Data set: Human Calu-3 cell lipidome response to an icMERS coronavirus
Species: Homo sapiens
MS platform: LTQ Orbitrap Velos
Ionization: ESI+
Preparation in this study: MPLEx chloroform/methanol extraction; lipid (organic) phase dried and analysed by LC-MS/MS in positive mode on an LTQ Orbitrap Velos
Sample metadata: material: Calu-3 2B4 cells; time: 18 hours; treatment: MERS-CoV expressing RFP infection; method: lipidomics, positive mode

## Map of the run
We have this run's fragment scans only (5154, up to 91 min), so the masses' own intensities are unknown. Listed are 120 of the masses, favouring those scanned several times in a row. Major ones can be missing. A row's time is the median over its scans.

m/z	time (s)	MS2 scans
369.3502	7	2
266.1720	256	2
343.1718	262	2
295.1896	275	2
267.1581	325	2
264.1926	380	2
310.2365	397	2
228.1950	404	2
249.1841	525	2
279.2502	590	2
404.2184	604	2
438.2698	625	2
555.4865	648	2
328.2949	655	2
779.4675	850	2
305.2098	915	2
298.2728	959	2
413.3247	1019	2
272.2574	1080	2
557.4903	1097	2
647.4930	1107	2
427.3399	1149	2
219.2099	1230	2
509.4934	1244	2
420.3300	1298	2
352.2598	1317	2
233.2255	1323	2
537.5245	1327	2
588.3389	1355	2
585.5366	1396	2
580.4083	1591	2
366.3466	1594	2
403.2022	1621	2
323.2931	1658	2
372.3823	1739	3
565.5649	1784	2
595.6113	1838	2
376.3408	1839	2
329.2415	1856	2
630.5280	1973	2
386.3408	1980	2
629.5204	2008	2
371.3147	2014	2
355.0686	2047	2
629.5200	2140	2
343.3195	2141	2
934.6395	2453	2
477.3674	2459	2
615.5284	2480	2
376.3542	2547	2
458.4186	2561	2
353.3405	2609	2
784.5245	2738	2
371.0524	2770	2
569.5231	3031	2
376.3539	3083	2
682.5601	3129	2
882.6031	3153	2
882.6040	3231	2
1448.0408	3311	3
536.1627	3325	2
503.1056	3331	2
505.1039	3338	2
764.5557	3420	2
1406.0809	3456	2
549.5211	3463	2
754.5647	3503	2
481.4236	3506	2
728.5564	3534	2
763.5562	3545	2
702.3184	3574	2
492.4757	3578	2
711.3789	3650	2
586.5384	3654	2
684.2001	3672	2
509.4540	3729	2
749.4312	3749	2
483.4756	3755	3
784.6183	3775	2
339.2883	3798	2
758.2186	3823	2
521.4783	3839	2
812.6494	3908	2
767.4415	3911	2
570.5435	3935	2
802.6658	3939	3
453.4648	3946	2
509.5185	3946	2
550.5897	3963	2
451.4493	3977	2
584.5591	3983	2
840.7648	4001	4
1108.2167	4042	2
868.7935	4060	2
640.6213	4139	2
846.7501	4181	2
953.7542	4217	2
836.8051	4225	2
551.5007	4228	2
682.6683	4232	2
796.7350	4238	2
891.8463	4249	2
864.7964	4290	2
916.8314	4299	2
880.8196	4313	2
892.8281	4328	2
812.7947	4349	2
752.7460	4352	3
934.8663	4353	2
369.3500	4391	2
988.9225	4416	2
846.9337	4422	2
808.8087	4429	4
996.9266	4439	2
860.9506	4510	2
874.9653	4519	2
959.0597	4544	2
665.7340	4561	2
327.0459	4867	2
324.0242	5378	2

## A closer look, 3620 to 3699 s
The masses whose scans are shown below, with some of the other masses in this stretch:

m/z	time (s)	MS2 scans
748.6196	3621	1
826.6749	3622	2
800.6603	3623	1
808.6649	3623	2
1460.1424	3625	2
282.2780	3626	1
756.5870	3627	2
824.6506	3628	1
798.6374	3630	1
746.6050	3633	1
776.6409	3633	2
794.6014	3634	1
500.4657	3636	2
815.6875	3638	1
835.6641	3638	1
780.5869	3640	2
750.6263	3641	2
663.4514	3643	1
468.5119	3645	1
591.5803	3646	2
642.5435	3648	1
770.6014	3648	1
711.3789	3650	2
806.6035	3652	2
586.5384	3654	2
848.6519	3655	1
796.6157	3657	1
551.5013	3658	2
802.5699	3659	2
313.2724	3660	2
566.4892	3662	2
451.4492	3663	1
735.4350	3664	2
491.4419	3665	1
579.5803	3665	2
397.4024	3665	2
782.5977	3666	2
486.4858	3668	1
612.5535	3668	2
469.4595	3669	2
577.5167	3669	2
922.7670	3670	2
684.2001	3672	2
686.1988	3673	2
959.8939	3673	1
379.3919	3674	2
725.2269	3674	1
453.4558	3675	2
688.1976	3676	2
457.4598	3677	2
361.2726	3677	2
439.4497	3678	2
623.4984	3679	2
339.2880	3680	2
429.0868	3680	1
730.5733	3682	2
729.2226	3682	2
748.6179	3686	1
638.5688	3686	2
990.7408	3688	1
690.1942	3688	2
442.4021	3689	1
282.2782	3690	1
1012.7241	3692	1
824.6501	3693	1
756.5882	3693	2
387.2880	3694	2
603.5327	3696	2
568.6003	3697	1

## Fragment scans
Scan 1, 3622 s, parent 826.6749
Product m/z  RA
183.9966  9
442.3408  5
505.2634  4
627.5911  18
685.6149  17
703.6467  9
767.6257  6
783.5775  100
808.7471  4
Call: Ion formula probably C48H92NO9+. A better scan would help confirm this. Some main peaks are unassigned, so the spectrum may be mixed.

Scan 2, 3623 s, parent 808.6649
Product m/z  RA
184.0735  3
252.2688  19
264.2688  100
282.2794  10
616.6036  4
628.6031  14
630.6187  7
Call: Lipid: HexCer 18:1;O2/24:2 (C48H89NO8, [M+H]+). Double-bond positions are not determined.
Fragment ions:
  252.2688 C17H34N+
  264.2688 C18H34N+
  282.2794 C18H36NO+
  628.6031 C42H78NO2+ loss of C6H12O6
  630.6187 C42H80NO2+ loss of C6H10O6

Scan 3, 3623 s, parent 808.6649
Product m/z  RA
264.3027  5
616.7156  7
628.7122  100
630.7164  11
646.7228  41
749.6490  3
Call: Ion formula probably C48H90NO8+. Some main peaks are unassigned, so the spectrum may be mixed.

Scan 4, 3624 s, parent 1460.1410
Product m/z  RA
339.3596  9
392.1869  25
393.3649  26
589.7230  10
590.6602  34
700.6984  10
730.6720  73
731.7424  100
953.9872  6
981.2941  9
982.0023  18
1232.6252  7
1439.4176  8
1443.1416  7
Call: Ion formula probably C82H161N2O14P2+. Another ion of the same compound would help confirm this. Some main peaks are unassigned, so the spectrum may be mixed.

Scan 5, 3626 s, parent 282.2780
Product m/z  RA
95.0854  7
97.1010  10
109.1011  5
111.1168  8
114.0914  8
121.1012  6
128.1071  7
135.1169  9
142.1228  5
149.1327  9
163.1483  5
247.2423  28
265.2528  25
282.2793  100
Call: A weak lead: FA 18:1 amide, C18H35NO, [M+H]+.
Fragment ions:
  95.0854 C7H11+ loss of C11H25NO
  97.1010 C7H13+ loss of C11H23NO
  109.1011 C8H13+ loss of C10H23NO
  111.1168 C8H15+ loss of C10H21NO
  114.0914 C6H12NO+ loss of C12H24
  121.1012 C9H13+
  128.1071 C7H14NO+ loss of C11H22
  135.1169 C10H15+
  142.1228 C8H16NO+ loss of C10H20
  149.1327 C11H17+
  247.2423 C18H31+ loss of H2O + NH3
  265.2528 C18H33O+ loss of NH3
  282.2793 C18H36NO+ precursor

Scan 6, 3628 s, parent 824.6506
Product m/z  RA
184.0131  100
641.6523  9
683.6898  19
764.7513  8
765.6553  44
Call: The ion is C48H91NO7P+. Class: Glycerophospholipids. A better scan would help confirm this.
Fragment ions:
  765.6553 C47H90O5P+ loss of CHNO2

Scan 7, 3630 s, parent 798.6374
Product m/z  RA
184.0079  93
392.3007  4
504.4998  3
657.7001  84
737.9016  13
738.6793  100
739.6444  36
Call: Ion formula probably C46H89NO7P+. A better scan would help confirm this. Some main peaks are unassigned, so the spectrum may be mixed.

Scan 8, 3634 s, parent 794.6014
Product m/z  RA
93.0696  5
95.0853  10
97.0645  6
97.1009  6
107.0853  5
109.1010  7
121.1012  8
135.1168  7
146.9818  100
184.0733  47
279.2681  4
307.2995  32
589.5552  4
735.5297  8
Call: A weak lead: PC O-36:2, C44H86NO7P, [M+Na]+.
Fragment ions:
  93.0696 C7H9+
  95.0853 C7H11+
  97.0645 C6H9O+
  97.1009 C7H13+
  107.0853 C8H11+
  109.1010 C8H13+
  121.1012 C9H13+
  135.1168 C10H15+
  146.9818 C2H5NaO4P+
  279.2681 C19H35O+
  307.2995 C21H39O+
  735.5297 C41H77NaO7P+ loss of C3H9N

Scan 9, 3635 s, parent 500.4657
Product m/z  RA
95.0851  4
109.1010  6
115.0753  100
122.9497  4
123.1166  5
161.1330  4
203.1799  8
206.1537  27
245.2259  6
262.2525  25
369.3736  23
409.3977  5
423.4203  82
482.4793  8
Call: The ion is C30H62NO4+.
Fragment ions:
  95.0851 C7H11+
  109.1010 C8H13+
  115.0753 C6H11O2+
  123.1166 C9H15+
  161.1330 C12H17+
  203.1799 C15H23+
  206.1537 C13H20NO+
  245.2259 C18H29+
  262.2525 C18H32N+
  369.3736 C24H49O2+ loss of C6H13NO2
  423.4203 C28H55O2+ loss of C2H7NO2

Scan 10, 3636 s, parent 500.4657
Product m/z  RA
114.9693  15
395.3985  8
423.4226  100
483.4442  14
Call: The ion is C30H62NO4+. A better scan would help confirm this.

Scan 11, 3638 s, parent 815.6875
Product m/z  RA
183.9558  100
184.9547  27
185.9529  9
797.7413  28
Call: Ion formula probably C47H94N2O6P+. The selected precursor is its M+2 isotope peak.

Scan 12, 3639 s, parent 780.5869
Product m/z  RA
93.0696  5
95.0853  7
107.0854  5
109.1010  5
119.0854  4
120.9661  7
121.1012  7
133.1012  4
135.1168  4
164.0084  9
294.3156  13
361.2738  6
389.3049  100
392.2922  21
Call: The ion is C45H83NO7P+. Class: Glycerophospholipids.
Fragment ions:
  93.0696 C7H9+
  95.0853 C7H11+
  107.0854 C8H11+
  109.1010 C8H13+
  119.0854 C9H11+
  121.1012 C9H13+
  133.1012 C10H13+
  135.1168 C10H15+
  294.3156 C20H40N+
  361.2738 C23H37O3+
  389.3049 C25H41O3+
  392.2922 C20H43NO4P+

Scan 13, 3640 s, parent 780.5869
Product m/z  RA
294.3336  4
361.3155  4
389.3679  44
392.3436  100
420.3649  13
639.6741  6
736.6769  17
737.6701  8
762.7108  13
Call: Ion formula probably C45H83NO7P+. A better scan would help confirm this.

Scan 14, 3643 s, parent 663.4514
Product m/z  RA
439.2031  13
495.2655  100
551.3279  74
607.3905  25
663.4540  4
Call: [M+H]+ of C42H63O4P; probably Tris(2,4-di-tert-butylphenyl)phosphate, CC(C)(C)c1ccc(OP(=O)(Oc2ccc(C(C)(C)C)cc2C(C)(C)C)Oc2ccc(C(C)(C)C)cc2C(C)(C)C)c(C(C)(C)C)c1 or a near isomer. Class: Organic phosphoric acids and derivatives.
Ranked candidates for C42H63O4P [M+H]+:
  Tris(2,4-di-tert-butylphenyl)phosphate, CC(C)(C)c1ccc(OP(=O)(Oc2ccc(C(C)(C)C)cc2C(C)(C)C)Oc2ccc(C(C)(C)C)cc2C(C)(C)C)c(C(C)(C)C)c1 (0.40)
  tris(3,5-ditert-butylphenyl) phosphate, CC(C)(C)c1cc(OP(=O)(Oc2cc(C(C)(C)C)cc(C(C)(C)C)c2)Oc2cc(C(C)(C)C)cc(C(C)(C)C)c2)cc(C(C)(C)C)c1 (0.04)
  none of these (0.56)
Fragment ions:
  439.2031 C26H32O4P+
  495.2655 C30H40O4P+ loss of C12H24
  551.3279 C34H48O4P+ loss of C8H16
  607.3905 C38H56O4P+ loss of C4H8
  663.4540 C42H64O4P+ precursor

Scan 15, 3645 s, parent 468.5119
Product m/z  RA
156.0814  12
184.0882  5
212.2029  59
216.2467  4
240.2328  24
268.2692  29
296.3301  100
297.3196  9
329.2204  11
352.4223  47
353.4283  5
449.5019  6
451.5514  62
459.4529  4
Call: Ion formula probably C31H66NO+.

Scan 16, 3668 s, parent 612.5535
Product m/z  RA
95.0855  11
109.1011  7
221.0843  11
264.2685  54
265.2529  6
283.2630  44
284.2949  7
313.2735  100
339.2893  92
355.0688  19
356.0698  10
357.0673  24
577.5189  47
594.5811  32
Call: The ion is C37H74NO5+. Class: Glycerolipids.
Fragment ions:
  95.0855 C7H11+
  109.1011 C8H13+
  264.2685 C18H34N+
  265.2529 C18H33O+
  283.2630 C18H35O2+
  284.2949 C18H38NO+
  313.2735 C19H37O3+
  339.2893 C21H39O3+
  577.5189 C37H69O4+ loss of H2O + NH3

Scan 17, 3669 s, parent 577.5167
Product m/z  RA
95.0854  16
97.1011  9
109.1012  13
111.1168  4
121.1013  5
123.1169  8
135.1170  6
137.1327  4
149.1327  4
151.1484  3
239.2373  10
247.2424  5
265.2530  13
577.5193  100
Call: The ion is C37H69O4+. Class: Glycerolipids.
Fragment ions:
  95.0854 C7H11+
  97.1011 C7H13+
  109.1012 C8H13+
  111.1168 C8H15+
  121.1013 C9H13+
  123.1169 C9H15+
  135.1170 C10H15+
  137.1327 C10H17+
  149.1327 C11H17+
  151.1484 C11H19+
  239.2373 C16H31O+
  247.2424 C18H31+
  265.2530 C18H33O+
  577.5193 C37H69O4+ precursor

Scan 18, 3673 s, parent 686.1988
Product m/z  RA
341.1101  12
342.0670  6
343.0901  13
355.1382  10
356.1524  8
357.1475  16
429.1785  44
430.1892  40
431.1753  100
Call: Likely siloxane background ion. A better scan would help confirm this.

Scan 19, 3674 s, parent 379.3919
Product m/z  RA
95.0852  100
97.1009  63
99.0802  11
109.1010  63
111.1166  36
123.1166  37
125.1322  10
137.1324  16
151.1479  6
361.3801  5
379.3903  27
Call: The ion is C26H51O+.
Fragment ions:
  95.0852 C7H11+
  97.1009 C7H13+
  99.0802 C6H11O+
  109.1010 C8H13+
  111.1166 C8H15+
  123.1166 C9H15+
  125.1322 C9H17+
  137.1324 C10H17+
  151.1479 C11H19+
  379.3903 C26H51O+ precursor

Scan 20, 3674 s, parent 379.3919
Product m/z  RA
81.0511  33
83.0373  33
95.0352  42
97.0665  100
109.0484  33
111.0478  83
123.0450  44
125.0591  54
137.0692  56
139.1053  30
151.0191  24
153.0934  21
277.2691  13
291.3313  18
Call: The ion is C26H51O+. A better scan would help confirm this. Some main peaks are unassigned, so the spectrum may be mixed.

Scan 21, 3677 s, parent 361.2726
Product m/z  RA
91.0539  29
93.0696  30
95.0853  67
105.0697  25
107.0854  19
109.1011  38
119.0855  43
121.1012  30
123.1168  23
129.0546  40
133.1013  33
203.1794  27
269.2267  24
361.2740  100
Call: The ion is C23H37O3+.
Fragment ions:
  91.0539 C7H7+
  93.0696 C7H9+
  95.0853 C7H11+
  105.0697 C8H9+
  107.0854 C8H11+
  109.1011 C8H13+
  119.0855 C9H11+
  121.1012 C9H13+
  123.1168 C9H15+
  129.0546 C6H9O3+
  133.1013 C10H13+
  203.1794 C15H23+ loss of C8H14O3
  269.2267 C20H29+ loss of C3H8O3
  361.2740 C23H37O3+ precursor

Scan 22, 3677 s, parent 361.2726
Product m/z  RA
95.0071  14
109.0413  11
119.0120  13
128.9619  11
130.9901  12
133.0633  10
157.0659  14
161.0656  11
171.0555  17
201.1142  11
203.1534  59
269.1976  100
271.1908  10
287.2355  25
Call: Ion formula probably C23H37O3+. Some main peaks are unassigned, so the spectrum may be mixed.

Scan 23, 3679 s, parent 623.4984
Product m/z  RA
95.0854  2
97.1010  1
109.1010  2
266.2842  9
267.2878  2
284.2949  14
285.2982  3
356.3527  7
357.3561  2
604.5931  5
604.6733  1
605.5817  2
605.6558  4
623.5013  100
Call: Ion formula probably C39H68NaO4+. Another ion of the same compound would help confirm this.

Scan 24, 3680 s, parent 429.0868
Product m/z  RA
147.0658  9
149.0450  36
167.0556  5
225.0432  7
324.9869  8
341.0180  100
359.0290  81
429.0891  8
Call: Likely siloxane background ion.

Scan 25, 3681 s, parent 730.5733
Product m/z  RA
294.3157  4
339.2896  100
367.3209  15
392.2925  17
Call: The ion is C41H81NO7P+. Class: Glycerophospholipids.
Fragment ions:
  294.3157 C20H40N+
  339.2896 C21H39O3+
  367.3209 C23H43O3+
  392.2925 C20H43NO4P+

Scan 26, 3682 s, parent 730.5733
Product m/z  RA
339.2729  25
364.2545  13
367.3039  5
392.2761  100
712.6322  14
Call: The ion is C41H81NO7P+.

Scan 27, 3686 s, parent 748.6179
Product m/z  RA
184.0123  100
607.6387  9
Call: Ion formula probably C42H87NO7P+. A better scan would help confirm this.
Fragment ions:
  607.6387 C41H83O2+ loss of CH4NO5P

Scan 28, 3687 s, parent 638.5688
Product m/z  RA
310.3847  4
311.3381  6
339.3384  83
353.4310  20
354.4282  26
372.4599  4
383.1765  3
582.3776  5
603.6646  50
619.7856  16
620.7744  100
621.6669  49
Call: The ion is C39H76NO5+. A better scan would help confirm this. Some main peaks are unassigned, so the spectrum may be mixed.

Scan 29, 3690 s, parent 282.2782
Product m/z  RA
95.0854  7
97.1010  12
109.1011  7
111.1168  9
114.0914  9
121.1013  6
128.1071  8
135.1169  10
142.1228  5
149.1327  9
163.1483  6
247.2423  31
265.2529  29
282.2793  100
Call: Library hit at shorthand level: FA 18:1 amide | C18H35NO | [M+H]+.
Fragment ions:
  95.0854 C7H11+ loss of C11H25NO
  97.1010 C7H13+ loss of C11H23NO
  109.1011 C8H13+ loss of C10H23NO
  111.1168 C8H15+ loss of C10H21NO
  114.0914 C6H12NO+ loss of C12H24
  121.1013 C9H13+
  128.1071 C7H14NO+ loss of C11H22
  135.1169 C10H15+
  142.1228 C8H16NO+ loss of C10H20
  149.1327 C11H17+
  247.2423 C18H31+ loss of H2O + NH3
  265.2529 C18H33O+ loss of NH3
  282.2793 C18H36NO+ precursor

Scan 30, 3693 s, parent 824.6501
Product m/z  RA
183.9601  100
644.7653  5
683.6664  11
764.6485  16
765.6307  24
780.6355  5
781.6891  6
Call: Ion formula probably C48H91NO7P+. A better scan would help confirm this. Some main peaks are unassigned, so the spectrum may be mixed.

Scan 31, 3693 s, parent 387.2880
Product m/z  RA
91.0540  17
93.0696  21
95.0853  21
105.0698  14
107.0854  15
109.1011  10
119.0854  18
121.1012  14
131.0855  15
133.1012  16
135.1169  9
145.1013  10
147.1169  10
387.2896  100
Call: The ion is C25H39O3+.
Fragment ions:
  91.0540 C7H7+
  93.0696 C7H9+
  95.0853 C7H11+
  105.0698 C8H9+
  107.0854 C8H11+
  109.1011 C8H13+
  119.0854 C9H11+
  121.1012 C9H13+
  131.0855 C10H11+
  133.1012 C10H13+
  135.1169 C10H15+
  145.1013 C11H13+
  147.1169 C11H15+
  387.2896 C25H39O3+ precursor

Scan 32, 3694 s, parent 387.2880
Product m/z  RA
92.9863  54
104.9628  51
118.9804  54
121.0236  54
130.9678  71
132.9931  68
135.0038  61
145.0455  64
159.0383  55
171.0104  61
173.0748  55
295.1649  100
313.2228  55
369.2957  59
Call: The ion is C25H39O3+. A better scan would help confirm this. Some main peaks are unassigned, so the spectrum may be mixed.

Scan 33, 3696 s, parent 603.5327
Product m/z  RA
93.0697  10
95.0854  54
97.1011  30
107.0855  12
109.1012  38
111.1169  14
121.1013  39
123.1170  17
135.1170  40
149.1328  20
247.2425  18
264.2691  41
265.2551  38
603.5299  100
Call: Fragments with one fitting formula: 149.1328 C11H17+, 135.1170 C10H15+, 123.1170 C9H15+, 121.1013 C9H13+, 111.1169 C8H15+, 109.1012 C8H13+, 107.0855 C8H11+, 97.1011 C7H13+, 95.0854 C7H11+, 93.0697 C7H9+.

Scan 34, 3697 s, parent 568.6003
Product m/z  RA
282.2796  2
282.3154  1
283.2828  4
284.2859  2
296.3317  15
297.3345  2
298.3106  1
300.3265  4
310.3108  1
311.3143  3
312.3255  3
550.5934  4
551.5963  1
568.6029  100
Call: Likely formula C37H77NO2 ([M+H]+, ion C37H78NO2+).
Ranked candidates for C37H77NO2 [M+H]+:
  1-[2-hydroxyoctadecyl(methyl)amino]octadecan-2-ol, CCCCCCCCCCCCCCCCC(O)CN(C)CC(O)CCCCCCCCCCCCCCCC (0.23)
  CCCCCCCCCCCCCCCCCC[N+](C)([O-])CC(O)CCCCCCCCCCCCCCCC (in silico) (0.06)
  none of these (0.71)
Fragment ions:
  282.2796 C18H36NO+
  282.3154 C19H40N+
  296.3317 C20H42N+
  298.3106 C19H40NO+
  300.3265 C19H42NO+
  310.3108 C20H40NO+
  312.3255 C20H42NO+
  550.5934 C37H76NO+ loss of H2O
  568.6029 C37H78NO2+ precursor

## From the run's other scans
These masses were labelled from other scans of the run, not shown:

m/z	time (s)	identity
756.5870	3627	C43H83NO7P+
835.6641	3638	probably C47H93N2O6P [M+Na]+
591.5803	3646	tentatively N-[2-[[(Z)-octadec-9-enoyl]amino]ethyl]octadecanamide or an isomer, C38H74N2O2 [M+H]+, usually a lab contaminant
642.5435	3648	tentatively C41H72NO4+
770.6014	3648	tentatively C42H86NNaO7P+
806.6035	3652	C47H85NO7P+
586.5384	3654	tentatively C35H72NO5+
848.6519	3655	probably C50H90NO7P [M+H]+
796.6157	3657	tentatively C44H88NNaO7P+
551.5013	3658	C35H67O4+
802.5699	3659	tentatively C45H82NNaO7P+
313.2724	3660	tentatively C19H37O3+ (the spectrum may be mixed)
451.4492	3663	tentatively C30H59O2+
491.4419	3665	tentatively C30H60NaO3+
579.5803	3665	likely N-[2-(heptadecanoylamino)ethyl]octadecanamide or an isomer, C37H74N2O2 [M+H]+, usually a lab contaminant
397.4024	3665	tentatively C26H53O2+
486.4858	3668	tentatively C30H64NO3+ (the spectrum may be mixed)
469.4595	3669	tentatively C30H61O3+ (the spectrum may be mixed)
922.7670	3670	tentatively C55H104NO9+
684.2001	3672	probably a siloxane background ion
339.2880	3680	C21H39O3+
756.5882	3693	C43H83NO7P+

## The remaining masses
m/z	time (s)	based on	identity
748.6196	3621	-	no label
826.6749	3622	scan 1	tentatively C48H92NO9+ (the spectrum may be mixed)
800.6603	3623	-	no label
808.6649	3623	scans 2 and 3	HexCer 18:1;O2/24:2, C48H89NO8 [M+H]+
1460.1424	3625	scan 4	tentatively C82H161N2O14P2+ (the spectrum may be mixed)
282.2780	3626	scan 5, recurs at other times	tentatively FA 18:1 amide, C18H35NO [M+H]+, usually a lab contaminant (perhaps background, or a peak's tail)
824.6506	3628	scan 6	probably C48H91NO7P+
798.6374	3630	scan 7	tentatively C46H89NO7P+ (the spectrum may be mixed)
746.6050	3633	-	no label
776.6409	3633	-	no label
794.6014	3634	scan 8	tentatively PC O-36:2, C44H86NO7P [M+Na]+
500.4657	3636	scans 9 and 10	C30H62NO4+
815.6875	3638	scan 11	perhaps an isotope peak of C47H94N2O6P+
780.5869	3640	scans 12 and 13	C45H83NO7P+
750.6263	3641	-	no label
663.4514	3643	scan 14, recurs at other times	likely Tris(2,4-di-tert-butylphenyl)phosphate or an isomer, C42H63O4P [M+H]+, usually a lab contaminant (perhaps background, or a peak's tail)
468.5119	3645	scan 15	tentatively C31H66NO+
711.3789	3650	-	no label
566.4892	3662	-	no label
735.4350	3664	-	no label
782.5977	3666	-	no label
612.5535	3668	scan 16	C37H74NO5+
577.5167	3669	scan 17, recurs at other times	C37H69O4+ (perhaps background, or a peak's tail)
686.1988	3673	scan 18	probably a siloxane background ion
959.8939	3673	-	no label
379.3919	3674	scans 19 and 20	C26H51O+
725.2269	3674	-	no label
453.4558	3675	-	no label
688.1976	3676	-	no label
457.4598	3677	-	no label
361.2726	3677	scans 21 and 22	C23H37O3+
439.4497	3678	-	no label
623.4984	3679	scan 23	tentatively C39H68NaO4+
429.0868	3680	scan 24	probably a siloxane background ion
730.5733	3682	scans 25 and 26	C41H81NO7P+
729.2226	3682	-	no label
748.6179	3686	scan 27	tentatively C42H87NO7P+
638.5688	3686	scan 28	probably C39H76NO5+ (the spectrum may be mixed)
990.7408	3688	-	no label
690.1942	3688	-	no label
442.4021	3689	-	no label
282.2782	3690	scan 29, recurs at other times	putatively FA 18:1 amide, C18H35NO [M+H]+, usually a lab contaminant (perhaps background, or a peak's tail)
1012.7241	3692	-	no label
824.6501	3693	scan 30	tentatively C48H91NO7P+ (the spectrum may be mixed)
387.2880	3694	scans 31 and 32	C25H39O3+
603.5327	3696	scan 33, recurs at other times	no label (perhaps background, or a peak's tail)
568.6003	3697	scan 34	probably C37H77NO2 [M+H]+